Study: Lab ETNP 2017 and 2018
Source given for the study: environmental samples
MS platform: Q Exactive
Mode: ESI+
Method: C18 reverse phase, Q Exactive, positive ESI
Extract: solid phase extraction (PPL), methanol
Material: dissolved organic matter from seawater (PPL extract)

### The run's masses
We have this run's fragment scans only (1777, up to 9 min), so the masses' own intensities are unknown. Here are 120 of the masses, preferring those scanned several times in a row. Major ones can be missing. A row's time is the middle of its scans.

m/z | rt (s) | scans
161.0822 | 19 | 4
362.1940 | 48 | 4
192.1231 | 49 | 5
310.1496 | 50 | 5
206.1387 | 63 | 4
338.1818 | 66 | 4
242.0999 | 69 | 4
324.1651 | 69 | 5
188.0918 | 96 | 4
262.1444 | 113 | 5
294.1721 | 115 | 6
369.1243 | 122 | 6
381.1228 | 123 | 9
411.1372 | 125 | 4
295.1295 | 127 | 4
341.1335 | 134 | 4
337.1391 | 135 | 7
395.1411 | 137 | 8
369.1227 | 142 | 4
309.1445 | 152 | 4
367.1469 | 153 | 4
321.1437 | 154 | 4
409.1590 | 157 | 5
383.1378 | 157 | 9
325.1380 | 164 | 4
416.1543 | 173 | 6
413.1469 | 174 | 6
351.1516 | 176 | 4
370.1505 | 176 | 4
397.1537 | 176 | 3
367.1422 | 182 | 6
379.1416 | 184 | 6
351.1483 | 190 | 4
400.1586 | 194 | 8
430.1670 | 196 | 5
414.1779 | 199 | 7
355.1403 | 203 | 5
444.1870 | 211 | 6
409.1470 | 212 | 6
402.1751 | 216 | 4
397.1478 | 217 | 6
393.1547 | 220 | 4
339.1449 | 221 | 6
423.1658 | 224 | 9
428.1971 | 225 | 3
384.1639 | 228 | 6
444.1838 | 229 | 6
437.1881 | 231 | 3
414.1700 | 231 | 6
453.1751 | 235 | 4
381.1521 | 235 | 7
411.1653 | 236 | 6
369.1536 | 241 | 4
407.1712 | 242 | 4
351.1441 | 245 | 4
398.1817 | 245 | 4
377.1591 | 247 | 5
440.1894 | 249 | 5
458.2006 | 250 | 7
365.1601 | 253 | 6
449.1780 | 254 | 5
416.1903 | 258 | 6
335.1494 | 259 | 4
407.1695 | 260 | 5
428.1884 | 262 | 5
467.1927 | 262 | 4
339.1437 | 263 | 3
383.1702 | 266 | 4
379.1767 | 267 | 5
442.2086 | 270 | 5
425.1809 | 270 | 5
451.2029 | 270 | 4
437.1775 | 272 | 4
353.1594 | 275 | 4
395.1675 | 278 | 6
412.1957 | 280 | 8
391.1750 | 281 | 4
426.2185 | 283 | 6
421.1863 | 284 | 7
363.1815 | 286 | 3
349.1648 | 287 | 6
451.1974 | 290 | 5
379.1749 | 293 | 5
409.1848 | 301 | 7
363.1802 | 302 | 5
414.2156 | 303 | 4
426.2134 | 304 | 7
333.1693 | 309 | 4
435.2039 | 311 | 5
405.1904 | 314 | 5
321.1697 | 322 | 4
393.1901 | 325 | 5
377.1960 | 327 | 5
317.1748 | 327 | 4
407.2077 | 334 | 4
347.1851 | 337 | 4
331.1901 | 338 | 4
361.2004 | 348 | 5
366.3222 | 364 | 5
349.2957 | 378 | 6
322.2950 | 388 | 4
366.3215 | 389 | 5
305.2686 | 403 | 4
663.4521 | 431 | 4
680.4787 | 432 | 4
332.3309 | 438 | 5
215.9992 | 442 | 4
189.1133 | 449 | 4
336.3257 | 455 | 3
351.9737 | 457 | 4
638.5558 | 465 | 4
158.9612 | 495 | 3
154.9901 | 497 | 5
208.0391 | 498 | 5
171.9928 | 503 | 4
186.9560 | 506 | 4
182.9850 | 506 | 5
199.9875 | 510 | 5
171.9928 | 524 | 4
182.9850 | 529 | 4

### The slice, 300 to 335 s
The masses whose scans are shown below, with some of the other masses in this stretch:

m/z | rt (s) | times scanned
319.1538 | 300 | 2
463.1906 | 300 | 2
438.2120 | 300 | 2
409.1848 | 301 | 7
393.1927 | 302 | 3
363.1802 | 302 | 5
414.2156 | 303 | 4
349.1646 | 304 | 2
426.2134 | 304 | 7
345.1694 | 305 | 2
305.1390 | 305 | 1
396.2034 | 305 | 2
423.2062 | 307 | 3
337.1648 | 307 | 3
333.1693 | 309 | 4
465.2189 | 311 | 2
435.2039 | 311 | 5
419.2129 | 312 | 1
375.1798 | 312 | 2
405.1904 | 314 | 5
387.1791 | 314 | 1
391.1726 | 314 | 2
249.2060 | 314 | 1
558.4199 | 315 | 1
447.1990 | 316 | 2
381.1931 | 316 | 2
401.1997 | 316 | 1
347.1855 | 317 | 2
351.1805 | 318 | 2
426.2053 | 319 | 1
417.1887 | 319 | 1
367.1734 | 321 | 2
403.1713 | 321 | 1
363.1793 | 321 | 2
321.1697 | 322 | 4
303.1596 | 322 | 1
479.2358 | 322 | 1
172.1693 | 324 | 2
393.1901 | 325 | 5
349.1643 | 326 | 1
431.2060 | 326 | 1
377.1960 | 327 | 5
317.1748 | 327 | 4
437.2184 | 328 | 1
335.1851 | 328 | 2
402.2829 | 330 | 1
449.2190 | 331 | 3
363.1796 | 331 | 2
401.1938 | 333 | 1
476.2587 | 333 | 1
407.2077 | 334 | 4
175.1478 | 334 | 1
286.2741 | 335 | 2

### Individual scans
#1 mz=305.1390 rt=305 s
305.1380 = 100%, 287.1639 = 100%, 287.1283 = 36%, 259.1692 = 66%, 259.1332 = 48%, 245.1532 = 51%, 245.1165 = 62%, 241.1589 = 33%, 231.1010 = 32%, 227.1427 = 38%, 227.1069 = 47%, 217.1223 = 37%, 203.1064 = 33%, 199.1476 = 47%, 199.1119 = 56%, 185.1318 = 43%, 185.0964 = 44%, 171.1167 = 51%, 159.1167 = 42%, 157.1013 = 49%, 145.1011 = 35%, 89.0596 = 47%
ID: Mass differences fit H2O to 287.1283, CH2O2 to 259.1332. Small ions: 171.1167 C13H15+, 159.1167 C12H15+, 157.1013 C12H13+, 145.1011 C11H13+, 89.0596 C4H9O2+. Possible markers: 89.0596 (polyethylene glycol unit). Formula: undetermined. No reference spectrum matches.

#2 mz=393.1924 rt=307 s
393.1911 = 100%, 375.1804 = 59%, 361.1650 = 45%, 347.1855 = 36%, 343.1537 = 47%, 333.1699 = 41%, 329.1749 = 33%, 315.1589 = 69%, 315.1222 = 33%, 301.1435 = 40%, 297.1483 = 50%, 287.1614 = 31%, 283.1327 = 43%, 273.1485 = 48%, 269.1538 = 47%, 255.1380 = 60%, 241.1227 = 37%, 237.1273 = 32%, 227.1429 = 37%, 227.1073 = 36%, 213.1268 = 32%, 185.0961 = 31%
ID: C21H29O7+; most likely C21H28O7 as [M+H]+. No structure assigned. (p = 0.89).
Assigned peaks:
- m/z 393.1911 precursor
- m/z 375.1804 C21H27O6+ (loss of H2O)
- m/z 361.1650 C20H25O6+ (loss of CH4O)
- m/z 347.1855 C20H27O5+ (loss of CH2O2)
- m/z 343.1537 C20H23O5+
- m/z 333.1699 C19H25O5+ (loss of C2H4O2)
- m/z 329.1749 C20H25O4+ (loss of CH2O2 + H2O)
- m/z 315.1589 C19H23O4+ (loss of C2H6O3)
- m/z 315.1222 C18H19O5+
- m/z 301.1435 C18H21O4+ (loss of C3H8O3)
- m/z 297.1483 C19H21O3+
- m/z 283.1327 C18H19O3+
- m/z 273.1485 C17H21O3+ (loss of C4H8O4)
- m/z 269.1538 C18H21O2+ (loss of C3H8O5)
- m/z 255.1380 C17H19O2+ (loss of C4H10O5)
- m/z 241.1227 C16H17O2+ (loss of C5H12O5)
- m/z 227.1429 C16H19O+ (loss of C5H10O6)
- m/z 227.1073 C15H15O2+ (loss of C6H14O5)
- m/z 213.1268 C15H17O+ (loss of C6H12O6)
- m/z 185.0961 C13H13O+

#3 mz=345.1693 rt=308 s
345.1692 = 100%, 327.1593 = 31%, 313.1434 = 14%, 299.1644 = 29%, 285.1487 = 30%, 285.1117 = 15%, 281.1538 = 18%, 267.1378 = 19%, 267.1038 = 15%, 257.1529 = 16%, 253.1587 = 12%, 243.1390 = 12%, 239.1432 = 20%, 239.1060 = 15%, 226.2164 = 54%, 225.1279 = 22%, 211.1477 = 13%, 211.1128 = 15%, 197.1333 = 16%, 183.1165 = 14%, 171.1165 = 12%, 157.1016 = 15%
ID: The ion is C20H25O5+. (p = 1.00).
Assigned peaks:
- m/z 345.1692 precursor
- m/z 327.1593 C20H23O4+ (loss of H2O)
- m/z 313.1434 C19H21O4+ (loss of CH4O)
- m/z 299.1644 C19H23O3+ (loss of CH2O2)
- m/z 285.1487 C18H21O3+ (loss of C2H4O2)
- m/z 285.1117 C17H17O4+ (loss of C3H8O)
- m/z 281.1538 C19H21O2+ (loss of CH2O2 + H2O)
- m/z 267.1378 C18H19O2+ (loss of C2H6O3)
- m/z 257.1529 C17H21O2+ (loss of C3H4O3)
- m/z 253.1587 C18H21O+ (loss of C2H4O4)
- m/z 239.1432 C17H19O+ (loss of C3H6O4)
- m/z 239.1060 C16H15O2+ (loss of C4H10O3)
- m/z 225.1279 C16H17O+ (loss of C4H8O4)
- m/z 211.1477 C16H19+ (loss of C4H6O5)
- m/z 197.1333 C15H17+ (loss of C5H8O5)
- m/z 183.1165 C14H15+ (loss of C6H10O5)
- m/z 171.1165 C13H15+ (loss of C7H10O5)
- m/z 157.1016 C12H13+ (loss of C8H12O5)

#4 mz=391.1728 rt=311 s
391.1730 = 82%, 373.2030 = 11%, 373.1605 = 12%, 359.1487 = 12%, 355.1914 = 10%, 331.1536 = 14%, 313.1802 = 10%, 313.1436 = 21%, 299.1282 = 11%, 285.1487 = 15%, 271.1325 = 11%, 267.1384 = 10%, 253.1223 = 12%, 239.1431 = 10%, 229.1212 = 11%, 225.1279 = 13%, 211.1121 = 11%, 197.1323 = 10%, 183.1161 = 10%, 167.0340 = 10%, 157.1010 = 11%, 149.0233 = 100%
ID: Mass differences fit C6H10O5 to 229.1212. Small ions: 157.1010 C12H13+. Tentative formulas, best first: C19H28NaO7+, score 0.33. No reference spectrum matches.

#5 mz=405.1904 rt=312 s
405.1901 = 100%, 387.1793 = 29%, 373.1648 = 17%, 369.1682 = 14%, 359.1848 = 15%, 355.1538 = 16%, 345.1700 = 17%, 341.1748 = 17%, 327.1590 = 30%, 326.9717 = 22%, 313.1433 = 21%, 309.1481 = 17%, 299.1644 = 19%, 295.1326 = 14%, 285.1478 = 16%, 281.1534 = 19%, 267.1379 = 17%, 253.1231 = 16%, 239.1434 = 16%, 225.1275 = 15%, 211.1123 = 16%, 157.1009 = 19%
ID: C22H29O7+; most likely C22H28O7 as [M+H]+. No structure assigned. (p = 0.71).
Assigned peaks:
- m/z 405.1901 precursor
- m/z 387.1793 C22H27O6+ (loss of H2O)
- m/z 373.1648 C21H25O6+ (loss of CH4O)
- m/z 369.1682 C22H25O5+ (loss of 2 H2O)
- m/z 359.1848 C21H27O5+ (loss of CH2O2)
- m/z 355.1538 C21H23O5+
- m/z 345.1700 C20H25O5+ (loss of C2H4O2)
- m/z 341.1748 C21H25O4+ (loss of CH2O2 + H2O)
- m/z 327.1590 C20H23O4+ (loss of C2H6O3)
- m/z 313.1433 C19H21O4+ (loss of C3H8O3)
- m/z 309.1481 C20H21O3+
- m/z 299.1644 C19H23O3+ (loss of C3H6O4)
- m/z 295.1326 C19H19O3+
- m/z 285.1478 C18H21O3+ (loss of C4H8O4)
- m/z 281.1534 C19H21O2+ (loss of C3H8O5)
- m/z 267.1379 C18H19O2+ (loss of C4H10O5)
- m/z 253.1231 C17H17O2+ (loss of C5H12O5)
- m/z 239.1434 C17H19O+ (loss of C5H10O6)
- m/z 225.1275 C16H17O+ (loss of C6H12O6)
- m/z 211.1123 C15H15O+ (loss of C7H14O6)
- m/z 157.1009 C12H13+

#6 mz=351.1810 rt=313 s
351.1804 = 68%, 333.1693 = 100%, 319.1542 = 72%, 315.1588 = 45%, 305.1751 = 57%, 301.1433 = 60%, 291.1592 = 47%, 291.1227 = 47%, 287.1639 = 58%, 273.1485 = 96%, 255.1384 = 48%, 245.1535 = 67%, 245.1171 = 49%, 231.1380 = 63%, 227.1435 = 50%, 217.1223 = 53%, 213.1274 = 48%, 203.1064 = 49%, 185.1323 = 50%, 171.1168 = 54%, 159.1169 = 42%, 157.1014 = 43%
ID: C19H27O6+; most likely C19H26O6 as [M+H]+. No structure assigned. (p = 0.88).
Assigned peaks:
- m/z 351.1804 precursor
- m/z 333.1693 C19H25O5+ (loss of H2O)
- m/z 319.1542 C18H23O5+ (loss of CH4O)
- m/z 315.1588 C19H23O4+ (loss of 2 H2O)
- m/z 305.1751 C18H25O4+ (loss of CH2O2)
- m/z 301.1433 C18H21O4+
- m/z 291.1592 C17H23O4+ (loss of C2H4O2)
- m/z 291.1227 C16H19O5+ (loss of C3H8O)
- m/z 287.1639 C18H23O3+ (loss of CH2O2 + H2O)
- m/z 273.1485 C17H21O3+ (loss of C2H6O3)
- m/z 255.1384 C17H19O2+
- m/z 245.1535 C16H21O2+ (loss of C3H6O4)
- m/z 245.1171 C15H17O3+ (loss of C4H10O3)
- m/z 231.1380 C15H19O2+ (loss of C4H8O4)
- m/z 227.1435 C16H19O+ (loss of C3H8O5)
- m/z 217.1223 C14H17O2+ (loss of C5H10O4)
- m/z 213.1274 C15H17O+ (loss of C4H10O5)
- m/z 203.1064 C13H15O2+ (loss of C6H12O4)
- m/z 185.1323 C14H17+ (loss of C5H10O6)
- m/z 171.1168 C13H15+ (loss of C6H12O6)
- m/z 159.1169 C12H15+ (loss of C7H12O6)
- m/z 157.1014 C12H13+ (loss of C7H14O6)

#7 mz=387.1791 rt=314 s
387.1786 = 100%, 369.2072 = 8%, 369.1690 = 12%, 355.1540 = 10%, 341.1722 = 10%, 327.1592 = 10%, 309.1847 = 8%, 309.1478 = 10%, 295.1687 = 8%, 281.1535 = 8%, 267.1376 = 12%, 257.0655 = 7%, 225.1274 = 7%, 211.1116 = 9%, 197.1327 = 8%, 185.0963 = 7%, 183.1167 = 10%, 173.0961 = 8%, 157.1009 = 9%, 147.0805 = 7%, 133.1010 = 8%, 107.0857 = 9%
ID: Elutes with scan 5, and together they fit one molecule, C22H28O7, as [M+H]+ there and [M+H-H2O]+ here. That would make the ion C22H27O6+.
Assigned peaks:
- m/z 387.1786 precursor
- m/z 369.1690 C22H25O5+ (loss of H2O)
- m/z 355.1540 C21H23O5+ (loss of CH4O)
- m/z 327.1592 C20H23O4+ (loss of C2H4O2)
- m/z 309.1847 C21H25O2+ (loss of CH2O4)
- m/z 309.1478 C20H21O3+ (loss of C2H6O3)
- m/z 295.1687 C20H23O2+ (loss of C2H4O4)
- m/z 281.1535 C19H21O2+ (loss of C3H6O4)
- m/z 267.1376 C18H19O2+ (loss of C4H8O4)
- m/z 225.1274 C16H17O+ (loss of C6H10O5)
- m/z 211.1116 C15H15O+ (loss of C7H12O5)
- m/z 197.1327 C15H17+ (loss of C7H10O6)
- m/z 185.0963 C13H13O+
- m/z 183.1167 C14H15+
- m/z 173.0961 C12H13O+
- m/z 157.1009 C12H13+
- m/z 147.0805 C10H11O+
- m/z 133.1010 C10H13+
- m/z 107.0857 C8H11+

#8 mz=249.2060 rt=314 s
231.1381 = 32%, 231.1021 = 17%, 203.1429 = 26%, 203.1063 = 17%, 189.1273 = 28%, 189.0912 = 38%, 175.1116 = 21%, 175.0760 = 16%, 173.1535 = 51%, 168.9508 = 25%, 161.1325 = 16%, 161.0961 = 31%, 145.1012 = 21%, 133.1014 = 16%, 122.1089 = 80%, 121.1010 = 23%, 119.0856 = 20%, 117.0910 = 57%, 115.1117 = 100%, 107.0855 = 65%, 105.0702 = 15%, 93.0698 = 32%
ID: C13H29O4+; most likely C13H28O4 as [M+H]+. No structure assigned. (p = 0.95).
Assigned peaks:
- m/z 173.1535 C10H21O2+ (loss of C3H8O2)
- m/z 161.1325 C12H17+
- m/z 133.1014 C10H13+
- m/z 121.1010 C9H13+
- m/z 119.0856 C9H11+
- m/z 117.0910 C6H13O2+ (loss of C7H16O2)
- m/z 115.1117 C7H15O+ (loss of C6H14O3)
- m/z 107.0855 C8H11+
- m/z 105.0702 C8H9+
- m/z 93.0698 C7H9+

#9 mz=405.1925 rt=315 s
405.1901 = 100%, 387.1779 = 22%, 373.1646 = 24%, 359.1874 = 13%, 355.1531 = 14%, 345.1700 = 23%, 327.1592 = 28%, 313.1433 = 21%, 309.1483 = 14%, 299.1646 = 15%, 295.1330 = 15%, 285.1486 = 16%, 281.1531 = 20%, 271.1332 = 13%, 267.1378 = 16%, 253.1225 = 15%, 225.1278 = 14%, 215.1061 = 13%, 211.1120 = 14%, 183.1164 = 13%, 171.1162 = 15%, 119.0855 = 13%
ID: C22H29O7+; most likely C22H28O7 as [M+H]+. No structure assigned. (p = 0.70).
Assigned peaks:
- m/z 405.1901 precursor
- m/z 373.1646 C21H25O6+ (loss of CH4O)
- m/z 355.1531 C21H23O5+
- m/z 345.1700 C20H25O5+ (loss of C2H4O2)
- m/z 327.1592 C20H23O4+ (loss of C2H6O3)
- m/z 313.1433 C19H21O4+ (loss of C3H8O3)
- m/z 309.1483 C20H21O3+
- m/z 299.1646 C19H23O3+ (loss of C3H6O4)
- m/z 295.1330 C19H19O3+
- m/z 285.1486 C18H21O3+ (loss of C4H8O4)
- m/z 281.1531 C19H21O2+ (loss of C3H8O5)
- m/z 271.1332 C17H19O3+ (loss of C5H10O4)
- m/z 267.1378 C18H19O2+ (loss of C4H10O5)
- m/z 253.1225 C17H17O2+ (loss of C5H12O5)
- m/z 225.1278 C16H17O+ (loss of C6H12O6)
- m/z 215.1061 C14H15O2+ (loss of C8H14O5)
- m/z 211.1120 C15H15O+ (loss of C7H14O6)
- m/z 183.1164 C14H15+
- m/z 171.1162 C13H15+
- m/z 119.0855 C9H11+

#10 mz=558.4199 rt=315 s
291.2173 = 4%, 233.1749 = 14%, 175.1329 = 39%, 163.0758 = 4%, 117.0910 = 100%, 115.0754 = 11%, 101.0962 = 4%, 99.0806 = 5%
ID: [M+NH4]+ of C27H56O10; best candidate, uncertain: PPG (9), CC(O)COC(C)COC(C)COC(C)COC(C)COC(C)COC(C)COC(C)COC(C)CO. (p = 0.64).
Ranked candidates for C27H56O10 [M+NH4]+:
- PPG (9), CC(O)COC(C)COC(C)COC(C)COC(C)COC(C)COC(C)COC(C)COC(C)CO (0.64)
- none of these (0.36)
Assigned peaks:
- m/z 291.2173 C15H31O5+
- m/z 233.1749 C12H25O4+
- m/z 175.1329 C9H19O3+
- m/z 163.0758 C10H11O2+
- m/z 117.0910 C6H13O2+
- m/z 115.0754 C6H11O2+
- m/z 101.0962 C6H13O+
- m/z 99.0806 C6H11O+

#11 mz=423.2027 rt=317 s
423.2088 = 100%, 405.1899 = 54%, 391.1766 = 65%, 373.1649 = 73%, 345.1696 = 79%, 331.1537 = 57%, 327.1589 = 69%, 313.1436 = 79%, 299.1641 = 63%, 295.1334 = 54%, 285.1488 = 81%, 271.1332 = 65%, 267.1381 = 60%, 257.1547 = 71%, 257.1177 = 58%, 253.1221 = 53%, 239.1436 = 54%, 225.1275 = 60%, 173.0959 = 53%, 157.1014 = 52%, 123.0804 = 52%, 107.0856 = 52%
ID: C22H31O8+; most likely C22H30O8 as [M+H]+. No structure assigned. (p = 0.88).
Assigned peaks:
- m/z 405.1899 C22H29O7+ (loss of H2O)
- m/z 373.1649 C21H25O6+
- m/z 345.1696 C20H25O5+ (loss of C2H6O3)
- m/z 331.1537 C19H23O5+ (loss of C3H8O3)
- m/z 327.1589 C20H23O4+
- m/z 313.1436 C19H21O4+
- m/z 299.1641 C19H23O3+ (loss of C3H8O5)
- m/z 295.1334 C19H19O3+
- m/z 285.1488 C18H21O3+ (loss of C4H10O5)
- m/z 271.1332 C17H19O3+ (loss of C5H12O5)
- m/z 257.1177 C16H17O3+ (loss of C6H14O5)
- m/z 239.1436 C17H19O+ (loss of C5H12O7)
- m/z 225.1275 C16H17O+ (loss of C6H14O7)
- m/z 173.0959 C12H13O+
- m/z 157.1014 C12H13+
- m/z 123.0804 C8H11O+
- m/z 107.0856 C8H11+

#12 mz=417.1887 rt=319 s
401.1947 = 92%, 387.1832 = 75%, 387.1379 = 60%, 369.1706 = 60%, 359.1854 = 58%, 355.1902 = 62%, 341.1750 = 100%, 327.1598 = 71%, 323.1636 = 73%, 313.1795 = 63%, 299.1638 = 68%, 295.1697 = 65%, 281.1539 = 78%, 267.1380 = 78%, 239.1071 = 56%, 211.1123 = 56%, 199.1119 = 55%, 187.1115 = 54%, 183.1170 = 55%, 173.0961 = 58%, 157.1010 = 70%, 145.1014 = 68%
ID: Reads as calcium adduct ion (CaC17H33N2O7+). (p = 0.57)

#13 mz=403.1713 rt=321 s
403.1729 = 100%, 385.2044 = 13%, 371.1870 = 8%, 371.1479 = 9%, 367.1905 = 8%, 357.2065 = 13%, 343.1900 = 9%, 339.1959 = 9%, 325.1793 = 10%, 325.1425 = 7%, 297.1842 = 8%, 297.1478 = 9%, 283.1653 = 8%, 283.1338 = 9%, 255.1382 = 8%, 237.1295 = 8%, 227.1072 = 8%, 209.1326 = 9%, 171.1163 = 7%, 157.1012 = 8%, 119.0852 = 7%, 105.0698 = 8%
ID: C20H28NaO7+; most likely C20H28O7 as [M+Na]+. No structure assigned. (p = 0.95).
Assigned peaks:
- m/z 403.1729 precursor
- m/z 325.1425 C20H21O4+
- m/z 297.1478 C19H21O3+
- m/z 283.1338 C18H19O3+
- m/z 255.1382 C17H19O2+
- m/z 227.1072 C15H15O2+
- m/z 209.1326 C16H17+
- m/z 171.1163 C13H15+
- m/z 157.1012 C12H13+
- m/z 119.0852 C9H11+
- m/z 105.0698 C8H9+

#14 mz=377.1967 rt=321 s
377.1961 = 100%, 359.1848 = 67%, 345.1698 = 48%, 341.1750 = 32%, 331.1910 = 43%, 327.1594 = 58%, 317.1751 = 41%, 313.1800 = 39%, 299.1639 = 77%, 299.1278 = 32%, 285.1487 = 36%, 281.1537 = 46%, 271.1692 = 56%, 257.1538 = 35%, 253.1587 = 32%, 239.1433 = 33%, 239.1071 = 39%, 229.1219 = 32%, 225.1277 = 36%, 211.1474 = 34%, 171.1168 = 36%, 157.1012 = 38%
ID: C21H29O6+; most likely C21H28O6 as [M+H]+. No structure assigned. (p = 0.87).
Assigned peaks:
- m/z 377.1961 precursor
- m/z 359.1848 C21H27O5+ (loss of H2O)
- m/z 345.1698 C20H25O5+ (loss of CH4O)
- m/z 341.1750 C21H25O4+ (loss of 2 H2O)
- m/z 331.1910 C20H27O4+ (loss of CH2O2)
- m/z 327.1594 C20H23O4+
- m/z 317.1751 C19H25O4+ (loss of C2H4O2)
- m/z 313.1800 C20H25O3+ (loss of CH2O2 + H2O)
- m/z 299.1639 C19H23O3+ (loss of C2H6O3)
- m/z 299.1278 C18H19O4+
- m/z 285.1487 C18H21O3+ (loss of C3H8O3)
- m/z 281.1537 C19H21O2+
- m/z 271.1692 C18H23O2+ (loss of C3H6O4)
- m/z 257.1538 C17H21O2+ (loss of C4H8O4)
- m/z 253.1587 C18H21O+ (loss of C3H8O5)
- m/z 239.1433 C17H19O+ (loss of C4H10O5)
- m/z 229.1219 C15H17O2+ (loss of C6H12O4)
- m/z 225.1277 C16H17O+ (loss of C5H12O5)
- m/z 211.1474 C16H19+ (loss of C5H10O6)
- m/z 171.1168 C13H15+
- m/z 157.1012 C12H13+

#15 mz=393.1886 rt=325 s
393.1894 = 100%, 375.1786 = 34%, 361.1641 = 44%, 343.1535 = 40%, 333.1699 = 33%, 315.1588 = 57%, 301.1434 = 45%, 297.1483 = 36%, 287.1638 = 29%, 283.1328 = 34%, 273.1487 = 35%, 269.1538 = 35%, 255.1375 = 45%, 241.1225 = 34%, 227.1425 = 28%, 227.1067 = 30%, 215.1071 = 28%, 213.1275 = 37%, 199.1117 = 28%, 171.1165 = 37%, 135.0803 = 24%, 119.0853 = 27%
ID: C21H29O7+; most likely C21H28O7 as [M+H]+. No structure assigned. (p = 0.88).
Assigned peaks:
- m/z 393.1894 precursor
- m/z 361.1641 C20H25O6+ (loss of CH4O)
- m/z 343.1535 C20H23O5+
- m/z 333.1699 C19H25O5+ (loss of C2H4O2)
- m/z 315.1588 C19H23O4+ (loss of C2H6O3)
- m/z 301.1434 C18H21O4+ (loss of C3H8O3)
- m/z 297.1483 C19H21O3+
- m/z 287.1638 C18H23O3+ (loss of C3H6O4)
- m/z 283.1328 C18H19O3+
- m/z 273.1487 C17H21O3+ (loss of C4H8O4)
- m/z 269.1538 C18H21O2+ (loss of C3H8O5)
- m/z 255.1375 C17H19O2+ (loss of C4H10O5)
- m/z 241.1225 C16H17O2+ (loss of C5H12O5)
- m/z 227.1425 C16H19O+ (loss of C5H10O6)
- m/z 227.1067 C15H15O2+ (loss of C6H14O5)
- m/z 215.1071 C14H15O2+ (loss of C7H14O5)
- m/z 213.1275 C15H17O+ (loss of C6H12O6)
- m/z 199.1117 C14H15O+ (loss of C7H14O6)
- m/z 171.1165 C13H15+
- m/z 135.0803 C9H11O+
- m/z 119.0853 C9H11+

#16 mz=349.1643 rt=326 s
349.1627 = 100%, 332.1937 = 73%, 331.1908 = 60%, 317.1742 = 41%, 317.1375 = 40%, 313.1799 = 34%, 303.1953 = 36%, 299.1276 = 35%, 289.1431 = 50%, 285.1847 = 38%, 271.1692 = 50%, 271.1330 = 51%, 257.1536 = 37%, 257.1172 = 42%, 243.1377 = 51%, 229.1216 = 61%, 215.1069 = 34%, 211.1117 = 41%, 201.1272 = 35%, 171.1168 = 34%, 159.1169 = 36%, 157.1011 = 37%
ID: The ion is C19H25O6+. (p = 1.00).
Assigned peaks:
- m/z 349.1627 precursor
- m/z 317.1375 C18H21O5+ (loss of CH4O)
- m/z 299.1276 C18H19O4+
- m/z 289.1431 C17H21O4+ (loss of C2H4O2)
- m/z 271.1692 C18H23O2+ (loss of CH2O4)
- m/z 271.1330 C17H19O3+ (loss of C2H6O3)
- m/z 257.1536 C17H21O2+ (loss of C2H4O4)
- m/z 257.1172 C16H17O3+ (loss of C3H8O3)
- m/z 243.1377 C16H19O2+ (loss of C3H6O4)
- m/z 229.1216 C15H17O2+ (loss of C4H8O4)
- m/z 215.1069 C14H15O2+ (loss of C5H10O4)
- m/z 211.1117 C15H15O+ (loss of C4H10O5)
- m/z 201.1272 C14H17O+ (loss of C5H8O5)
- m/z 171.1168 C13H15+ (loss of C6H10O6)
- m/z 159.1169 C12H15+ (loss of C7H10O6)
- m/z 157.1011 C12H13+ (loss of C7H12O6)

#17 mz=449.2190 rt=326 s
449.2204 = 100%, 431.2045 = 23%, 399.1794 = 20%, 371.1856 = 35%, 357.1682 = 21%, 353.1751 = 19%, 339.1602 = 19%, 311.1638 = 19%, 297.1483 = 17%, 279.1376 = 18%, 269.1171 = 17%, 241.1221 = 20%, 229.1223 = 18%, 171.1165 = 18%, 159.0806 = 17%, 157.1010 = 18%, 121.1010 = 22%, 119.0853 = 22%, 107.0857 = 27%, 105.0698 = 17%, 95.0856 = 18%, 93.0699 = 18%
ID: Best ion formula, uncertain: C25H29N4O4+. (p = 0.53).
Assigned peaks:
- m/z 449.2204 precursor
- m/z 371.1856 C23H23N4O+ (loss of C2H6O3)
- m/z 357.1682 C19H23N3O4+•
- m/z 311.1638 C20H23O3+ (loss of C5H6N4O)
- m/z 297.1483 C19H21O3+ (loss of C6H8N4O)
- m/z 279.1376 C19H19O2+ (loss of C6H10N4O2)
- m/z 269.1171 C17H17O3+ (loss of C8H12N4O)
- m/z 241.1221 C16H17O2+
- m/z 229.1223 C15H17O2+
- m/z 171.1165 C13H15+
- m/z 159.0806 C11H11O+
- m/z 157.1010 C12H13+
- m/z 121.1010 C9H13+
- m/z 119.0853 C9H11+
- m/z 107.0857 C8H11+
- m/z 105.0698 C8H9+
- m/z 95.0856 C7H11+
- m/z 93.0699 C7H9+

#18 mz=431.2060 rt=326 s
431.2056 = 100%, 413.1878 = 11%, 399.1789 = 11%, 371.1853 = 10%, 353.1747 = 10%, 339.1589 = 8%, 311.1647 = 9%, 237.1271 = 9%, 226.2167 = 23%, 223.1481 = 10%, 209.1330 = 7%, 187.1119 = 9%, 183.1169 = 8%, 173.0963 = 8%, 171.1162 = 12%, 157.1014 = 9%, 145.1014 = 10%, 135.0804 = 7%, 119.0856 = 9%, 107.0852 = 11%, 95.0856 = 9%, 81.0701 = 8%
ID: Best ion formula, uncertain: C24H31O7+. (p = 0.81).
Assigned peaks:
- m/z 431.2056 precursor
- m/z 399.1789 C23H27O6+ (loss of CH4O)
- m/z 371.1853 C22H27O5+ (loss of C2H4O2)
- m/z 353.1747 C22H25O4+ (loss of C2H6O3)
- m/z 339.1589 C21H23O4+ (loss of C3H8O3)
- m/z 311.1647 C20H23O3+ (loss of C4H8O4)
- m/z 237.1271 C17H17O+ (loss of C7H14O6)
- m/z 223.1481 C17H19+
- m/z 209.1330 C16H17+
- m/z 187.1119 C13H15O+
- m/z 183.1169 C14H15+
- m/z 173.0963 C12H13O+
- m/z 171.1162 C13H15+
- m/z 157.1014 C12H13+
- m/z 145.1014 C11H13+
- m/z 135.0804 C9H11O+
- m/z 119.0856 C9H11+
- m/z 107.0852 C8H11+
- m/z 95.0856 C7H11+
- m/z 81.0701 C6H9+

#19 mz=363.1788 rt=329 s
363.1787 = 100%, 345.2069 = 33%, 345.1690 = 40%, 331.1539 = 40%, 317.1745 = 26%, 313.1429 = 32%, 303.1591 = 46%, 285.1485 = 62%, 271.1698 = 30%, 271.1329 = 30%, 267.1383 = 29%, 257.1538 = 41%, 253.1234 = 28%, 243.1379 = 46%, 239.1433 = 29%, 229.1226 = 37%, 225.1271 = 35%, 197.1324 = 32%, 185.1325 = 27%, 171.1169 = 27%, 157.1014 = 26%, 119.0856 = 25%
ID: C20H27O6+; most likely C20H26O6 as [M+H]+. No structure assigned. (p = 0.88).
Assigned peaks:
- m/z 363.1787 precursor
- m/z 345.1690 C20H25O5+ (loss of H2O)
- m/z 331.1539 C19H23O5+ (loss of CH4O)
- m/z 317.1745 C19H25O4+ (loss of CH2O2)
- m/z 313.1429 C19H21O4+
- m/z 303.1591 C18H23O4+ (loss of C2H4O2)
- m/z 285.1485 C18H21O3+ (loss of C2H6O3)
- m/z 271.1698 C18H23O2+ (loss of C2H4O4)
- m/z 271.1329 C17H19O3+ (loss of C3H8O3)
- m/z 267.1383 C18H19O2+
- m/z 257.1538 C17H21O2+ (loss of C3H6O4)
- m/z 243.1379 C16H19O2+ (loss of C4H8O4)
- m/z 239.1433 C17H19O+ (loss of C3H8O5)
- m/z 229.1226 C15H17O2+ (loss of C5H10O4)
- m/z 225.1271 C16H17O+ (loss of C4H10O5)
- m/z 197.1324 C15H17+ (loss of C5H10O6)
- m/z 185.1325 C14H17+ (loss of C6H10O6)
- m/z 171.1169 C13H15+ (loss of C7H12O6)
- m/z 157.1014 C12H13+
- m/z 119.0856 C9H11+

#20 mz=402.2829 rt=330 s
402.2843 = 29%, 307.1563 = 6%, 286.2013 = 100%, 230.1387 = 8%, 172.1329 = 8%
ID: C21H40NO6+; most likely C21H39NO6 as [M+H]+. No structure assigned. (p = 0.73).
Ranked candidates for C21H39NO6 [M+H]+:
- butyl 3-[bis(3-butoxy-3-oxopropyl)amino]propanoate, CCCCOC(=O)CCN(CCC(=O)OCCCC)CCC(=O)OCCCC (0.54)
- CC(C)COC(=O)CCN(CCC(=O)OCC(C)C)CCC(=O)OCC(C)C (0.09)
- none of these (0.37)
Assigned peaks:
- m/z 402.2843 precursor
- m/z 286.2013 C15H28NO4+ (loss of C6H12O2)
- m/z 230.1387 C11H20NO4+ (loss of C10H20O2)
- m/z 172.1329 C9H18NO2+

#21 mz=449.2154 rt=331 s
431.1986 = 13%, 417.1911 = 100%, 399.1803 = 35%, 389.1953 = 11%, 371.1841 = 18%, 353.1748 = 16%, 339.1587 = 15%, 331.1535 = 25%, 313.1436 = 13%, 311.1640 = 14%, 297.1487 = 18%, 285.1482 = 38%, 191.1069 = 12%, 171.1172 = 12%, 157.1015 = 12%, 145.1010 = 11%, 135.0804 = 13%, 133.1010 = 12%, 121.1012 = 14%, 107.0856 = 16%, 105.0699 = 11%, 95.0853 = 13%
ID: C24H33O8+; most likely C24H32O8 as [M+H]+. No structure assigned. (p = 0.92).
Assigned peaks:
- m/z 417.1911 C23H29O7+ (loss of CH4O)
- m/z 399.1803 C23H27O6+
- m/z 389.1953 C22H29O6+ (loss of C2H4O2)
- m/z 371.1841 C22H27O5+ (loss of C2H6O3)
- m/z 353.1748 C22H25O4+
- m/z 339.1587 C21H23O4+
- m/z 331.1535 C19H23O5+ (loss of C5H10O3)
- m/z 313.1436 C19H21O4+ (loss of C5H12O4)
- m/z 311.1640 C20H23O3+ (loss of C4H10O5)
- m/z 297.1487 C19H21O3+ (loss of C5H12O5)
- m/z 285.1482 C18H21O3+ (loss of C6H12O5)
- m/z 191.1069 C12H15O2+
- m/z 171.1172 C13H15+
- m/z 157.1015 C12H13+
- m/z 145.1010 C11H13+
- m/z 135.0804 C9H11O+
- m/z 133.1010 C10H13+
- m/z 121.1012 C9H13+
- m/z 107.0856 C8H11+
- m/z 105.0699 C8H9+
- m/z 95.0853 C7H11+

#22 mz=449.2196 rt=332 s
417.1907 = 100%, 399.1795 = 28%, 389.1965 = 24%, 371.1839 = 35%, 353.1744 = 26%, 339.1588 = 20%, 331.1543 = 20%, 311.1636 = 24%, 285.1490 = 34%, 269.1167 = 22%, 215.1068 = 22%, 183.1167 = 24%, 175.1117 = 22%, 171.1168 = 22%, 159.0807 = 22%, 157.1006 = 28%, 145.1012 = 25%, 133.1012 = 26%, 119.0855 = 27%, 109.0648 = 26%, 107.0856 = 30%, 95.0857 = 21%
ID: Small ions: 171.1168 C13H15+, 157.1006 C12H13+, 145.1012 C11H13+, 133.1012 C10H13+, 119.0855 C9H11+, 109.0648 C7H9O+, 107.0856 C8H11+, 95.0857 C7H11+. Formula: undetermined. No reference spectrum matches.

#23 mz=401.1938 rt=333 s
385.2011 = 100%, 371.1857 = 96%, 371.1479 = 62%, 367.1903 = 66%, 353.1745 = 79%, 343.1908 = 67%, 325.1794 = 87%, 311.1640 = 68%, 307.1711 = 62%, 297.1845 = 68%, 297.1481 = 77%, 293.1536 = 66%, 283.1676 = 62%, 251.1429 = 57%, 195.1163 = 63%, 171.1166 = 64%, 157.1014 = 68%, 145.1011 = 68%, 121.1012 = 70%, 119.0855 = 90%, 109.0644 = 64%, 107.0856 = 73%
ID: Best ion formula, uncertain: C21H30NaO6+. (p = 0.54).
Assigned peaks:
- m/z 343.1908 C21H27O4+
- m/z 325.1794 C21H25O3+
- m/z 311.1640 C20H23O3+
- m/z 297.1845 C20H25O2+
- m/z 297.1481 C19H21O3+
- m/z 293.1536 C20H21O2+
- m/z 283.1676 C17H24NaO2+ (loss of C4H6O4)
- m/z 251.1429 C18H19O+
- m/z 195.1163 C15H15+
- m/z 171.1166 C13H15+
- m/z 157.1014 C12H13+
- m/z 145.1011 C11H13+
- m/z 121.1012 C9H13+
- m/z 119.0855 C9H11+
- m/z 109.0644 C7H9O+
- m/z 107.0856 C8H11+

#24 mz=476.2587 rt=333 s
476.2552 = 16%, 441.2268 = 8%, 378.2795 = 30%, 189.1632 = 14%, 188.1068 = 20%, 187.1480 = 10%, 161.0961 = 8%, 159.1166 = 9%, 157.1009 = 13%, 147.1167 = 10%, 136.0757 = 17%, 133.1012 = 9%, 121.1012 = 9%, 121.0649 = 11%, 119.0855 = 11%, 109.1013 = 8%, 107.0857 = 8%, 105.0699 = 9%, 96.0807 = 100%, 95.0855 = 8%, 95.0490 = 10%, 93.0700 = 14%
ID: Small ions: 159.1166 C12H15+, 157.1009 C12H13+, 147.1167 C11H15+, 136.0757 C8H10NO+, 133.1012 C10H13+, 121.1012 C9H13+, 121.0649 C8H9O+, 119.0855 C9H11+, 109.1013 C8H13+, 107.0857 C8H11+, 105.0699 C8H9+, 96.0807 C6H10N+, 95.0855 C7H11+, 95.0490 C6H7O+, 93.0700 C7H9+. Possible markers: 136.0757 (tyrosine immonium). Tentative formulas, best first: C23H43NO5PS+, score 0.09. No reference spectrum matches.

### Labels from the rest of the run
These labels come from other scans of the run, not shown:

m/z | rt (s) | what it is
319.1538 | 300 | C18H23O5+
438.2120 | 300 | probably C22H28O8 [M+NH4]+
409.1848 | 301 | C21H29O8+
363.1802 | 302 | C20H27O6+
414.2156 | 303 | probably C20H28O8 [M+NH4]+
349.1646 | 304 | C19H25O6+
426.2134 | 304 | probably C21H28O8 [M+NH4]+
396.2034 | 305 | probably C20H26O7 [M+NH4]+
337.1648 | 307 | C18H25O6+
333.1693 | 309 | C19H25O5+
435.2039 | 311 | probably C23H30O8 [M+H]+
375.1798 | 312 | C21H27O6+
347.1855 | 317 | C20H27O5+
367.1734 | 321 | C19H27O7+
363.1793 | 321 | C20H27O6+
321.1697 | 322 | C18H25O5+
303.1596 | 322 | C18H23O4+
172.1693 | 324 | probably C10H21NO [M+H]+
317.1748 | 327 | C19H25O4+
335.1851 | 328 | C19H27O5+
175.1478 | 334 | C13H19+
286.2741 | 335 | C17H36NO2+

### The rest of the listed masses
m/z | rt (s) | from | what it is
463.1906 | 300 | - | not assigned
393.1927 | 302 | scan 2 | probably C21H28O7 [M+H]+
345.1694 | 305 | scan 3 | C20H25O5+
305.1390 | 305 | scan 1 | not assigned
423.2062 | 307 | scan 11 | probably C22H30O8 [M+H]+
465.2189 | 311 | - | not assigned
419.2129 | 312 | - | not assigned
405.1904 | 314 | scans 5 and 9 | probably C22H28O7 [M+H]+
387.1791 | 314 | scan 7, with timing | probably [M+H-H2O]+ of the molecule that gives 405.1904 (C22H28O7)
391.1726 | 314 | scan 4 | not assigned
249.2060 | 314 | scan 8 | probably C13H28O4 [M+H]+
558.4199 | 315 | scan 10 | tentatively PPG (9), C27H56O10 [M+NH4]+, usually a lab contaminant
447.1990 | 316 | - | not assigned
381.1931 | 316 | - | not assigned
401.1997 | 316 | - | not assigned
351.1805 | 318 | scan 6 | probably C19H26O6 [M+H]+
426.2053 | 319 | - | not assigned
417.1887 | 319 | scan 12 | probably a calcium adduct ion
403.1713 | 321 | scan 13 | probably C20H28O7 [M+Na]+
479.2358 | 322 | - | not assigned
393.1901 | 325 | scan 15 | probably C21H28O7 [M+H]+
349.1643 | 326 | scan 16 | C19H25O6+
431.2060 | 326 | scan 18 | tentatively C24H31O7+
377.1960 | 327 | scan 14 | probably C21H28O6 [M+H]+
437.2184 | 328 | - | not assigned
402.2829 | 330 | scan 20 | probably C21H39NO6 [M+H]+
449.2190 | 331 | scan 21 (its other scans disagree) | probably C24H32O8 [M+H]+
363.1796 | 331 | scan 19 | probably C20H26O6 [M+H]+
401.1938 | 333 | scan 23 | tentatively C21H30NaO6+
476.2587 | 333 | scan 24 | not assigned
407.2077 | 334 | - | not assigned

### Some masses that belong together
- At 314 s, 2 masses probably come from one molecule, C22H28O7: 405.1904 [M+H]+ and 387.1791 [M+H-H2O]+.